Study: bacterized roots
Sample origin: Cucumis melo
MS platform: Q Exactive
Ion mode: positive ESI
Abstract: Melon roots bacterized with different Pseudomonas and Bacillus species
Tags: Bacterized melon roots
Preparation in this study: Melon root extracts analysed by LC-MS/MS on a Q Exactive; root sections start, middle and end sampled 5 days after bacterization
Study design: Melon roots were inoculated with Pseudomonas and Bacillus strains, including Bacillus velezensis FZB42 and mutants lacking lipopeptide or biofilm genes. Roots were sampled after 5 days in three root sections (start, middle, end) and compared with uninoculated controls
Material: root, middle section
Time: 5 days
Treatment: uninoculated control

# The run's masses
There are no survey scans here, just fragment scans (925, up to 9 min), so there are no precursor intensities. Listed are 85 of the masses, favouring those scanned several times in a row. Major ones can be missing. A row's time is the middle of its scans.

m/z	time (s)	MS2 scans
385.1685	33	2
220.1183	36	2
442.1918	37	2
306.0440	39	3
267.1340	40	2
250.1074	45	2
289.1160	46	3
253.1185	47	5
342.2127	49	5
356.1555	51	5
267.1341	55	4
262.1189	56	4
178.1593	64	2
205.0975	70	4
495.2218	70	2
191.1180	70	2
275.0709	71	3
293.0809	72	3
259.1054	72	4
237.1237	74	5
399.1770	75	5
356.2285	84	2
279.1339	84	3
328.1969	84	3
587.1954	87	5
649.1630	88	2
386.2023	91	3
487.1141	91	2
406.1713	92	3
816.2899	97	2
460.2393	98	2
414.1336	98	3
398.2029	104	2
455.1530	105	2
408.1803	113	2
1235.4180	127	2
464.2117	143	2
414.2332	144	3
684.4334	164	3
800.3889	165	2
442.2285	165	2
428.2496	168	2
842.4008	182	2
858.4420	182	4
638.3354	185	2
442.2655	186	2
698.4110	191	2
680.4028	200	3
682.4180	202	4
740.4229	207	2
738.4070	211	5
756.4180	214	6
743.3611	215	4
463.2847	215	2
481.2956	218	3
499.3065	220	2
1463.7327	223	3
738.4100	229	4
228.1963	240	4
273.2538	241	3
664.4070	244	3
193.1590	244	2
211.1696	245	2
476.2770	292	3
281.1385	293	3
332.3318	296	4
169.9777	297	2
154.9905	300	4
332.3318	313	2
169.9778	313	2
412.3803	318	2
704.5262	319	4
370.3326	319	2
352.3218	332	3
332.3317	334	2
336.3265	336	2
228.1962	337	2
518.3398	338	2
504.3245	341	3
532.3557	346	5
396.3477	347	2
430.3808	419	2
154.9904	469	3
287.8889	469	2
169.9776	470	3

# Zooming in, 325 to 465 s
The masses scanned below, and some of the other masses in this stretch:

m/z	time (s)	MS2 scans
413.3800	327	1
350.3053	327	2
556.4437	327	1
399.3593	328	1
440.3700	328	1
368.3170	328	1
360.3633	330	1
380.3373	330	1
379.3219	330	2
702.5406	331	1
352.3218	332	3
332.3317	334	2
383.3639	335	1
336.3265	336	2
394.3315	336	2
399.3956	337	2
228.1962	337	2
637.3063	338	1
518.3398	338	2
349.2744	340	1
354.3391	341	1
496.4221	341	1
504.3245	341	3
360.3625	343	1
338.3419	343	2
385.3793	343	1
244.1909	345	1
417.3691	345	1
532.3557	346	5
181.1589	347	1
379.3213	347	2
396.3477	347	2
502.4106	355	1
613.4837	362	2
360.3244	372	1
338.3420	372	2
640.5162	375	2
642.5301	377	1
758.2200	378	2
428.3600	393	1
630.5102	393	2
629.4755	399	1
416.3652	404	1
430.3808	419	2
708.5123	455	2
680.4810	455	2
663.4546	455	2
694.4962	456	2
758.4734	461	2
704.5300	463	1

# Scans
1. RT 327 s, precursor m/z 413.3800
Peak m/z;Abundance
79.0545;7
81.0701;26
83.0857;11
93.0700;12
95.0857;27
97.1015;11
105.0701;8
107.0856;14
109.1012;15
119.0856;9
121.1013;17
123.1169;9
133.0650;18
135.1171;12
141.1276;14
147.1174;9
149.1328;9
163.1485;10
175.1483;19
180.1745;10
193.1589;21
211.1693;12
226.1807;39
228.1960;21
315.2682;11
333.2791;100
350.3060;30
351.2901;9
Fragments with one fitting formula: 163.1485 C12H19+, 149.1328 C11H17+, 147.1174 C11H15+, 141.1276 C9H17O+, 135.1171 C10H15+, 123.1169 C9H15+, 121.1013 C9H13+, 119.0856 C9H11+, 109.1012 C8H13+, 107.0856 C8H11+, 105.0701 C8H9+, 97.1015 C7H13+, 95.0857 C7H11+, 93.0700 C7H9+, 83.0857 C6H11+, 81.0701 C6H9+, 79.0545 C6H7+.

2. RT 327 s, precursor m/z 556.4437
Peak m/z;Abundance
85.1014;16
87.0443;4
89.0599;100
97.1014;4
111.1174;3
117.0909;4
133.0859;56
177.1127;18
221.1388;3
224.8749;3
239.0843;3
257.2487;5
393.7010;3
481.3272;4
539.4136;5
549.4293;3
[M+NH4]+ of C28H58O9; a weak lead is Octaethylene glycol monododecyl ether, CCCCCCCCCCCCOCCOCCOCCOCCOCCOCCOCCOCCO or something close to it. (p = 0.57). Likely class: Organooxygen compounds.
Assigned peaks:
  85.1014 C6H13+
  89.0599 C4H9O2+
  133.0859 C6H13O3+
  177.1127 C8H17O4+
  257.2487 C16H33O2+
  539.4136 C28H59O9+ (NH3 lost)

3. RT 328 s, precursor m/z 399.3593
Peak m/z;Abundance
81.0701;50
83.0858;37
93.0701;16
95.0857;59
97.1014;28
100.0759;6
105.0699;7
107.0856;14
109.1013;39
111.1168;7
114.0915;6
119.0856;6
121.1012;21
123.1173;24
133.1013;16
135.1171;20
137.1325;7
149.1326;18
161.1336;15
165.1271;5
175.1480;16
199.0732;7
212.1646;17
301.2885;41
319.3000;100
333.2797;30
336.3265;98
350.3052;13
Formula candidates: C23H47N2O3+, score 0.61. The first would be C23H46N2O3 as [M+H]+. If C23H47N2O3+: assigned ions: 350.3052 C22H40NO2+, 336.3265 C22H42NO+, 319.3000 C22H39O+, 301.2885 C22H37+, 212.1646 C12H22NO2+, 175.1480 C13H19+, 165.1271 C11H17O+, 161.1336 C12H17+, 149.1326 C11H17+, 137.1325 C10H17+, 135.1171 C10H15+, 133.1013 C10H13+, 123.1173 C9H15+, 121.1012 C9H13+, 119.0856 C9H11+, 114.0915 C6H12NO+, 111.1168 C8H15+, 109.1013 C8H13+, 107.0856 C8H11+, 105.0699 C8H9+, 100.0759 C5H10NO+, 97.1014 C7H13+, 95.0857 C7H11+, 93.0701 C7H9+, 83.0858 C6H11+, 81.0701 C6H9+.

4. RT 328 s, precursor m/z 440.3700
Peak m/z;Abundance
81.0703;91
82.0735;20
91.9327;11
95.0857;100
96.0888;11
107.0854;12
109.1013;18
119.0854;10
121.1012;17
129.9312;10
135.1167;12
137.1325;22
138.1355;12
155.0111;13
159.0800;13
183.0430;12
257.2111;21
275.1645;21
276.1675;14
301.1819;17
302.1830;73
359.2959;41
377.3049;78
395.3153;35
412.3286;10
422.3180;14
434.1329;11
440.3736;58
Fragments with one fitting formula: 137.1325 C10H17+, 135.1167 C10H15+, 121.1012 C9H13+, 119.0854 C9H11+, 109.1013 C8H13+, 107.0854 C8H11+, 95.0857 C7H11+, 81.0703 C6H9+.

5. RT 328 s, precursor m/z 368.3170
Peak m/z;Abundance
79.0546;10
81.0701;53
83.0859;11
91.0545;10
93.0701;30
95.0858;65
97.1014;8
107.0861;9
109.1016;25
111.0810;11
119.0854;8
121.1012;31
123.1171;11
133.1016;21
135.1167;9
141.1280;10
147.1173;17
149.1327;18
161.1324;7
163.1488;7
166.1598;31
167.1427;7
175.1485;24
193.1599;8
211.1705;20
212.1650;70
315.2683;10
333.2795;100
A weak lead: FA 20:1 amide of glycine, C22H41NO3, [M+H]+. (p = 0.53).
Assigned peaks:
  79.0546 C6H7+
  81.0701 C6H9+
  83.0859 C6H11+
  91.0545 C7H7+
  93.0701 C7H9+
  95.0858 C7H11+
  97.1014 C7H13+
  107.0861 C8H11+
  109.1016 C8H13+
  111.0810 C7H11O+
  119.0854 C9H11+
  121.1012 C9H13+
  123.1171 C9H15+
  133.1016 C10H13+
  135.1167 C10H15+
  141.1280 C9H17O+
  147.1173 C11H15+
  149.1327 C11H17+
  161.1324 C12H17+
  163.1488 C12H19+
  166.1598 C11H20N+
  167.1427 C11H19O+
  175.1485 C13H19+
  212.1650 C12H22NO2+
  315.2683 C22H35O+ (2 H2O + NH3 lost)
  333.2795 C22H37O2+ (H2O + NH3 lost)

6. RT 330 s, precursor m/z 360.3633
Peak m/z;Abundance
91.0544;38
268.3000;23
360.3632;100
Cetalkonium, CCCCCCCCCCCCCCCC[N+](C)(C)Cc1ccccc1 or a close isomer (C25H46N, [M]+). (p = 0.97). Likely class: Benzene and substituted derivatives.
Assigned peaks:
  91.0544 C7H7+
  268.3000 C18H38N+ (C7H8 lost)
  360.3632 C25H46N+ (precursor)

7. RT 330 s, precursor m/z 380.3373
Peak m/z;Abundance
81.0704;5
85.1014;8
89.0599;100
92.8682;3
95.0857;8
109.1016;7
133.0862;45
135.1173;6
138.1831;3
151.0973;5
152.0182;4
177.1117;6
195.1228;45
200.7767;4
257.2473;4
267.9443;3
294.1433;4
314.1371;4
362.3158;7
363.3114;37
Likely 3,6,9,12-Tetraoxatetracosan-1-ol, CCCCCCCCCCCCOCCOCCOCCOCCO or a close isomer (C20H42O5, [M+NH4]+). (p = 0.80). Likely class: Organooxygen compounds.
Assigned peaks:
  81.0704 C6H9+
  85.1014 C6H13+
  95.0857 C7H11+
  109.1016 C8H13+
  135.1173 C10H15+
  151.0973 C6H15O4+
  195.1228 C8H19O5+
  363.3114 C20H43O5+ (NH3 lost)

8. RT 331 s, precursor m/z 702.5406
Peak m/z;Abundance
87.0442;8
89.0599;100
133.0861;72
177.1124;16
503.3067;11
C35H76NO12+; most likely C35H72O12 as [M+NH4]+. No structure assigned. (p = 0.87).
Assigned peaks:
  87.0442 C4H7O2+
  89.0599 C4H9O2+
  133.0861 C6H13O3+
  177.1124 C8H17O4+
  503.3067 C22H47O12+
Chance of each structure for C35H72O12 [M+NH4]+:
  CCCCCCCCCCCCCOCCOCCOCCOCCOCCOCCOCCOCCOCCOCCOCCO: 0.46
  CC(C)CCCCCCCCCCOCCOCCOCCOCCOCCOCCOCCOCCOCCOCCOCCO: 0.04
  none of these: 0.50

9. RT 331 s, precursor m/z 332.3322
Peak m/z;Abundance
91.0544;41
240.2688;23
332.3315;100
Benzyl-dimethyl-tetradecylammonium, CCCCCCCCCCCCCC[N+](C)(C)Cc1ccccc1 or a close isomer (C23H42N, [M]+). (p = 0.97). Likely class: Benzene and substituted derivatives.
Assigned peaks:
  91.0544 C7H7+
  240.2688 C16H34N+ (C7H8 lost)
  332.3315 C23H42N+ (precursor)

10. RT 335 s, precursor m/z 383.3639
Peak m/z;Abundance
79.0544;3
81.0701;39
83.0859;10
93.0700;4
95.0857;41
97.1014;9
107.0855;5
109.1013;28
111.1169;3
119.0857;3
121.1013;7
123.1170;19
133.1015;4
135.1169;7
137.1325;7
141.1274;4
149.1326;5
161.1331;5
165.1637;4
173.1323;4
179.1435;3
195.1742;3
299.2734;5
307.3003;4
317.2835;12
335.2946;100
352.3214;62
Neutral losses: CH5N to 352.3214. Fragments with one fitting formula: 161.1331 C12H17+, 137.1325 C10H17+, 135.1169 C10H15+, 123.1170 C9H15+, 121.1013 C9H13+, 109.1013 C8H13+, 107.0855 C8H11+, 97.1014 C7H13+, 95.0857 C7H11+, 83.0859 C6H11+, 81.0701 C6H9+. Formula candidates: C23H47N2O2+, score 0.39.

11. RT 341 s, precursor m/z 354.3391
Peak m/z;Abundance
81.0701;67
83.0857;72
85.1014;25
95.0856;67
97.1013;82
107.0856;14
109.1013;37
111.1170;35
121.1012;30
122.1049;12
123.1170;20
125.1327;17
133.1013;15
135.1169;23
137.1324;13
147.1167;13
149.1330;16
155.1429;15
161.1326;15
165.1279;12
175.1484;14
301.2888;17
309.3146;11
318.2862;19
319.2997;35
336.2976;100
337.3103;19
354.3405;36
Ion formula C22H44NO2+; adduct and structure open. (p = 0.96).
Assigned peaks:
  81.0701 C6H9+
  83.0857 C6H11+
  85.1014 C6H13+
  95.0856 C7H11+
  97.1013 C7H13+
  107.0856 C8H11+
  109.1013 C8H13+
  111.1170 C8H15+
  121.1012 C9H13+
  123.1170 C9H15+
  125.1327 C9H17+
  133.1013 C10H13+
  135.1169 C10H15+
  137.1324 C10H17+
  147.1167 C11H15+
  149.1330 C11H17+
  155.1429 C10H19O+
  161.1326 C12H17+
  165.1279 C11H17O+
  175.1484 C13H19+
  301.2888 C22H37+ (2 H2O + NH3 lost)
  309.3146 C21H41O+ (CH3NO lost)
  319.2997 C22H39O+ (H2O + NH3 lost)
  337.3103 C22H41O2+ (NH3 lost)
  354.3405 C22H44NO2+ (precursor)

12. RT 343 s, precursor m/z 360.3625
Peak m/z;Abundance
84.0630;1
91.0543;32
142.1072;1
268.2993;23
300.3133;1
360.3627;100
[M]+ of C25H46N; a weak lead is Cetalkonium, CCCCCCCCCCCCCCCC[N+](C)(C)Cc1ccccc1 or something close to it. (p = 0.60). Likely class: Benzene and substituted derivatives.
Assigned peaks:
  91.0543 C7H7+
  268.2993 C18H38N+ (C7H8 lost)
  360.3627 C25H46N+ (precursor)

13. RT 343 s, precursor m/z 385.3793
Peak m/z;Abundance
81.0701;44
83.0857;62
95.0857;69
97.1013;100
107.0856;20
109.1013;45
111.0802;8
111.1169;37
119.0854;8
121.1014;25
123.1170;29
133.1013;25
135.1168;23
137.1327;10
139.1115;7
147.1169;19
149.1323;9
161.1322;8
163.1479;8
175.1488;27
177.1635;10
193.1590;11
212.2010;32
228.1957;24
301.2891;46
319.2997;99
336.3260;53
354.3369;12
Neutral losses: CH5N to 354.3369. Fragments with one fitting formula: 163.1479 C12H19+, 161.1322 C12H17+, 149.1323 C11H17+, 147.1169 C11H15+, 137.1327 C10H17+, 135.1168 C10H15+, 133.1013 C10H13+, 123.1170 C9H15+, 121.1014 C9H13+, 119.0854 C9H11+, 111.1169 C8H15+, 109.1013 C8H13+, 107.0856 C8H11+, 97.1013 C7H13+, 95.0857 C7H11+, 83.0857 C6H11+, 81.0701 C6H9+. Formula candidates: C23H49N2O2+, score 0.37.

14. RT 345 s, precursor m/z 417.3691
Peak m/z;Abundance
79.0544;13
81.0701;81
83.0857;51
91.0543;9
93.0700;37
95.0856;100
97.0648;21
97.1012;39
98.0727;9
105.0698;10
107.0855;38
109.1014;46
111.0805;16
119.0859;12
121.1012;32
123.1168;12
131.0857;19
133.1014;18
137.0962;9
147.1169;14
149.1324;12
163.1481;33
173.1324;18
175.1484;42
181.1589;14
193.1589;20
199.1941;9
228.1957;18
Formula candidates: C23H49N2O4+, score 0.66. If C23H49N2O4+: fragment formulas: 228.1957 C13H26NO2+, 193.1589 C13H21O+, 181.1589 C12H21O+, 175.1484 C13H19+, 173.1324 C13H17+, 163.1481 C12H19+, 149.1324 C11H17+, 147.1169 C11H15+, 137.0962 C9H13O+, 133.1014 C10H13+, 131.0857 C10H11+, 123.1168 C9H15+, 121.1012 C9H13+, 119.0859 C9H11+, 111.0805 C7H11O+, 109.1014 C8H13+, 107.0855 C8H11+, 105.0698 C8H9+, 97.1012 C7H13+, 97.0648 C6H9O+, 95.0856 C7H11+, 93.0700 C7H9+, 91.0543 C7H7+, 83.0857 C6H11+, 81.0701 C6H9+, 79.0544 C6H7+.

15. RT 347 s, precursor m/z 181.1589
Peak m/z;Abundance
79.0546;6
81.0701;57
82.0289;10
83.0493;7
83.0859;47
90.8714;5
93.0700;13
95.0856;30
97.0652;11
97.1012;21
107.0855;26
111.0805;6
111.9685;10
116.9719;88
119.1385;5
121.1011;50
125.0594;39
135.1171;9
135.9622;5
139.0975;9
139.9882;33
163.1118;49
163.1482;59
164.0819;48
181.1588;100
Ion formula C12H21O+; adduct and structure open. (p = 0.93).
Assigned peaks:
  79.0546 C6H7+
  81.0701 C6H9+
  83.0493 C5H7O+ (C7H14 lost)
  83.0859 C6H11+ (C6H10O lost)
  93.0700 C7H9+ (C5H12O lost)
  95.0856 C7H11+ (C5H10O lost)
  97.0652 C6H9O+ (C6H12 lost)
  97.1012 C7H13+ (C5H8O lost)
  107.0855 C8H11+ (C4H10O lost)
  111.0805 C7H11O+ (C5H10 lost)
  121.1011 C9H13+ (C3H8O lost)
  135.1171 C10H15+ (C2H6O lost)
  163.1482 C12H19+ (H2O lost)
  181.1588 C12H21O+ (precursor)

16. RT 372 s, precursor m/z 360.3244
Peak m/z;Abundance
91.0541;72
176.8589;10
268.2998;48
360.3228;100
A weak lead: FA 22:1 amide, C22H43NO, [M+Na]+. This ion alone may not settle the call. (p = 0.53).
Assigned peaks:
  91.0541 C7H7+
  268.2998 C18H38N+ (C4H5NaO lost)
  360.3228 C22H43NNaO+ (precursor)

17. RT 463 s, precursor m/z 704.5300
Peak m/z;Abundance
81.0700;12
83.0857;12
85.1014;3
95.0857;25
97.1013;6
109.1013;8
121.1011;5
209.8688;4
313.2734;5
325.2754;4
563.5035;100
Fragments with one fitting formula: 121.1011 C9H13+, 109.1013 C8H13+, 97.1013 C7H13+, 95.0857 C7H11+, 83.0857 C6H11+, 81.0700 C6H9+. Formula candidates: C38H74NO10+, score 0.48.

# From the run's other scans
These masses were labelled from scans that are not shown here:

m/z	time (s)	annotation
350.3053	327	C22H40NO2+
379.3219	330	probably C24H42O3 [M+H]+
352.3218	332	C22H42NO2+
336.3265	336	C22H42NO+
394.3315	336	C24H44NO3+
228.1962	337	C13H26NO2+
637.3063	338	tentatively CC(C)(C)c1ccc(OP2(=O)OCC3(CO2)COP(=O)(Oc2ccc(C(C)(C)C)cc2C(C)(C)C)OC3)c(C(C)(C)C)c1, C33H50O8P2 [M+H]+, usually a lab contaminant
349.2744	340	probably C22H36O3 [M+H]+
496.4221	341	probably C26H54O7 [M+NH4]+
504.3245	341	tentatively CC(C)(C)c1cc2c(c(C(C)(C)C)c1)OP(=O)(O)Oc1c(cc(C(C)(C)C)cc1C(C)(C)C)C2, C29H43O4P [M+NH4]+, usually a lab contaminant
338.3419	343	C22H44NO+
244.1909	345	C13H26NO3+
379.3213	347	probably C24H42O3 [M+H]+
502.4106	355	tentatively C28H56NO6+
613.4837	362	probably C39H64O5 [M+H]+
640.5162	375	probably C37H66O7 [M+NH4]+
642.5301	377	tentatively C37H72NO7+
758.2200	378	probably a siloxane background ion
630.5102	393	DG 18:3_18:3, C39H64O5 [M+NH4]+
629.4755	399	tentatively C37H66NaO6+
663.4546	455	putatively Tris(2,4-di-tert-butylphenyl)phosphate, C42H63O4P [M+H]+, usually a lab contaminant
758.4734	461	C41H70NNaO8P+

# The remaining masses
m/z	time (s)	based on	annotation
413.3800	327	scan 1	unlabelled
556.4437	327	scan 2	tentatively Octaethylene glycol monododecyl ether or an isomer, C28H58O9 [M+NH4]+, usually a lab contaminant
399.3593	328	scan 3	unlabelled
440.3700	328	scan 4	unlabelled
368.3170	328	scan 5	tentatively FA 20:1 amide of glycine, C22H41NO3 [M+H]+
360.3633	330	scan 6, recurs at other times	Cetalkonium or an isomer, C25H46N [M]+, usually a lab contaminant (perhaps background, or a peak's tail)
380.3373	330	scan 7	likely 3,6,9,12-Tetraoxatetracosan-1-ol or an isomer, C20H42O5 [M+NH4]+, usually a lab contaminant
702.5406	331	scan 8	probably C35H72O12 [M+NH4]+
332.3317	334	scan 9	Benzyl-dimethyl-tetradecylammonium or an isomer, C23H42N [M]+, usually a lab contaminant
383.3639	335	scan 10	unlabelled
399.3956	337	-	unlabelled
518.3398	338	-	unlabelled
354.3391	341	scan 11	C22H44NO2+
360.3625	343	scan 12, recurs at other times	tentatively Cetalkonium or an isomer, C25H46N [M]+, usually a lab contaminant (perhaps background, or a peak's tail)
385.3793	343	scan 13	unlabelled
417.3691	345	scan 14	unlabelled
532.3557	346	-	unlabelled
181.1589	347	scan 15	C12H21O+
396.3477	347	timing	probably [M+NH4]+ of the molecule that gives 379.3213 (C24H42O3)
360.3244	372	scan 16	tentatively FA 22:1 amide, C22H43NO [M+Na]+, usually a lab contaminant
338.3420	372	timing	probably [M+H]+ of the molecule that gives 360.3244 (tentatively FA 22:1 amide), usually a lab contaminant
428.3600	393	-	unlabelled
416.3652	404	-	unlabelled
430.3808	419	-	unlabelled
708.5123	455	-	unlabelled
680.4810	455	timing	probably [M+NH4]+ of the molecule that gives 663.4546 (putatively Tris(2,4-di-tert-butylphenyl)phosphate), usually a lab contaminant
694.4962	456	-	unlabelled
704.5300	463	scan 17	unlabelled

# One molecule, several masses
- At 347 s, 2 masses probably come from one molecule, C24H42O3: 379.3213 [M+H]+ and 396.3477 [M+NH4]+.
- At 372 s, 2 masses probably come from one molecule, tentatively FA 22:1 amide (C22H43NO), usually a lab contaminant: 360.3244 [M+Na]+ and 338.3420 [M+H]+.
- At 455 s, 2 masses probably come from one molecule, putatively Tris(2,4-di-tert-butylphenyl)phosphate (C42H63O4P), usually a lab contaminant: 663.4546 [M+H]+ and 680.4810 [M+NH4]+.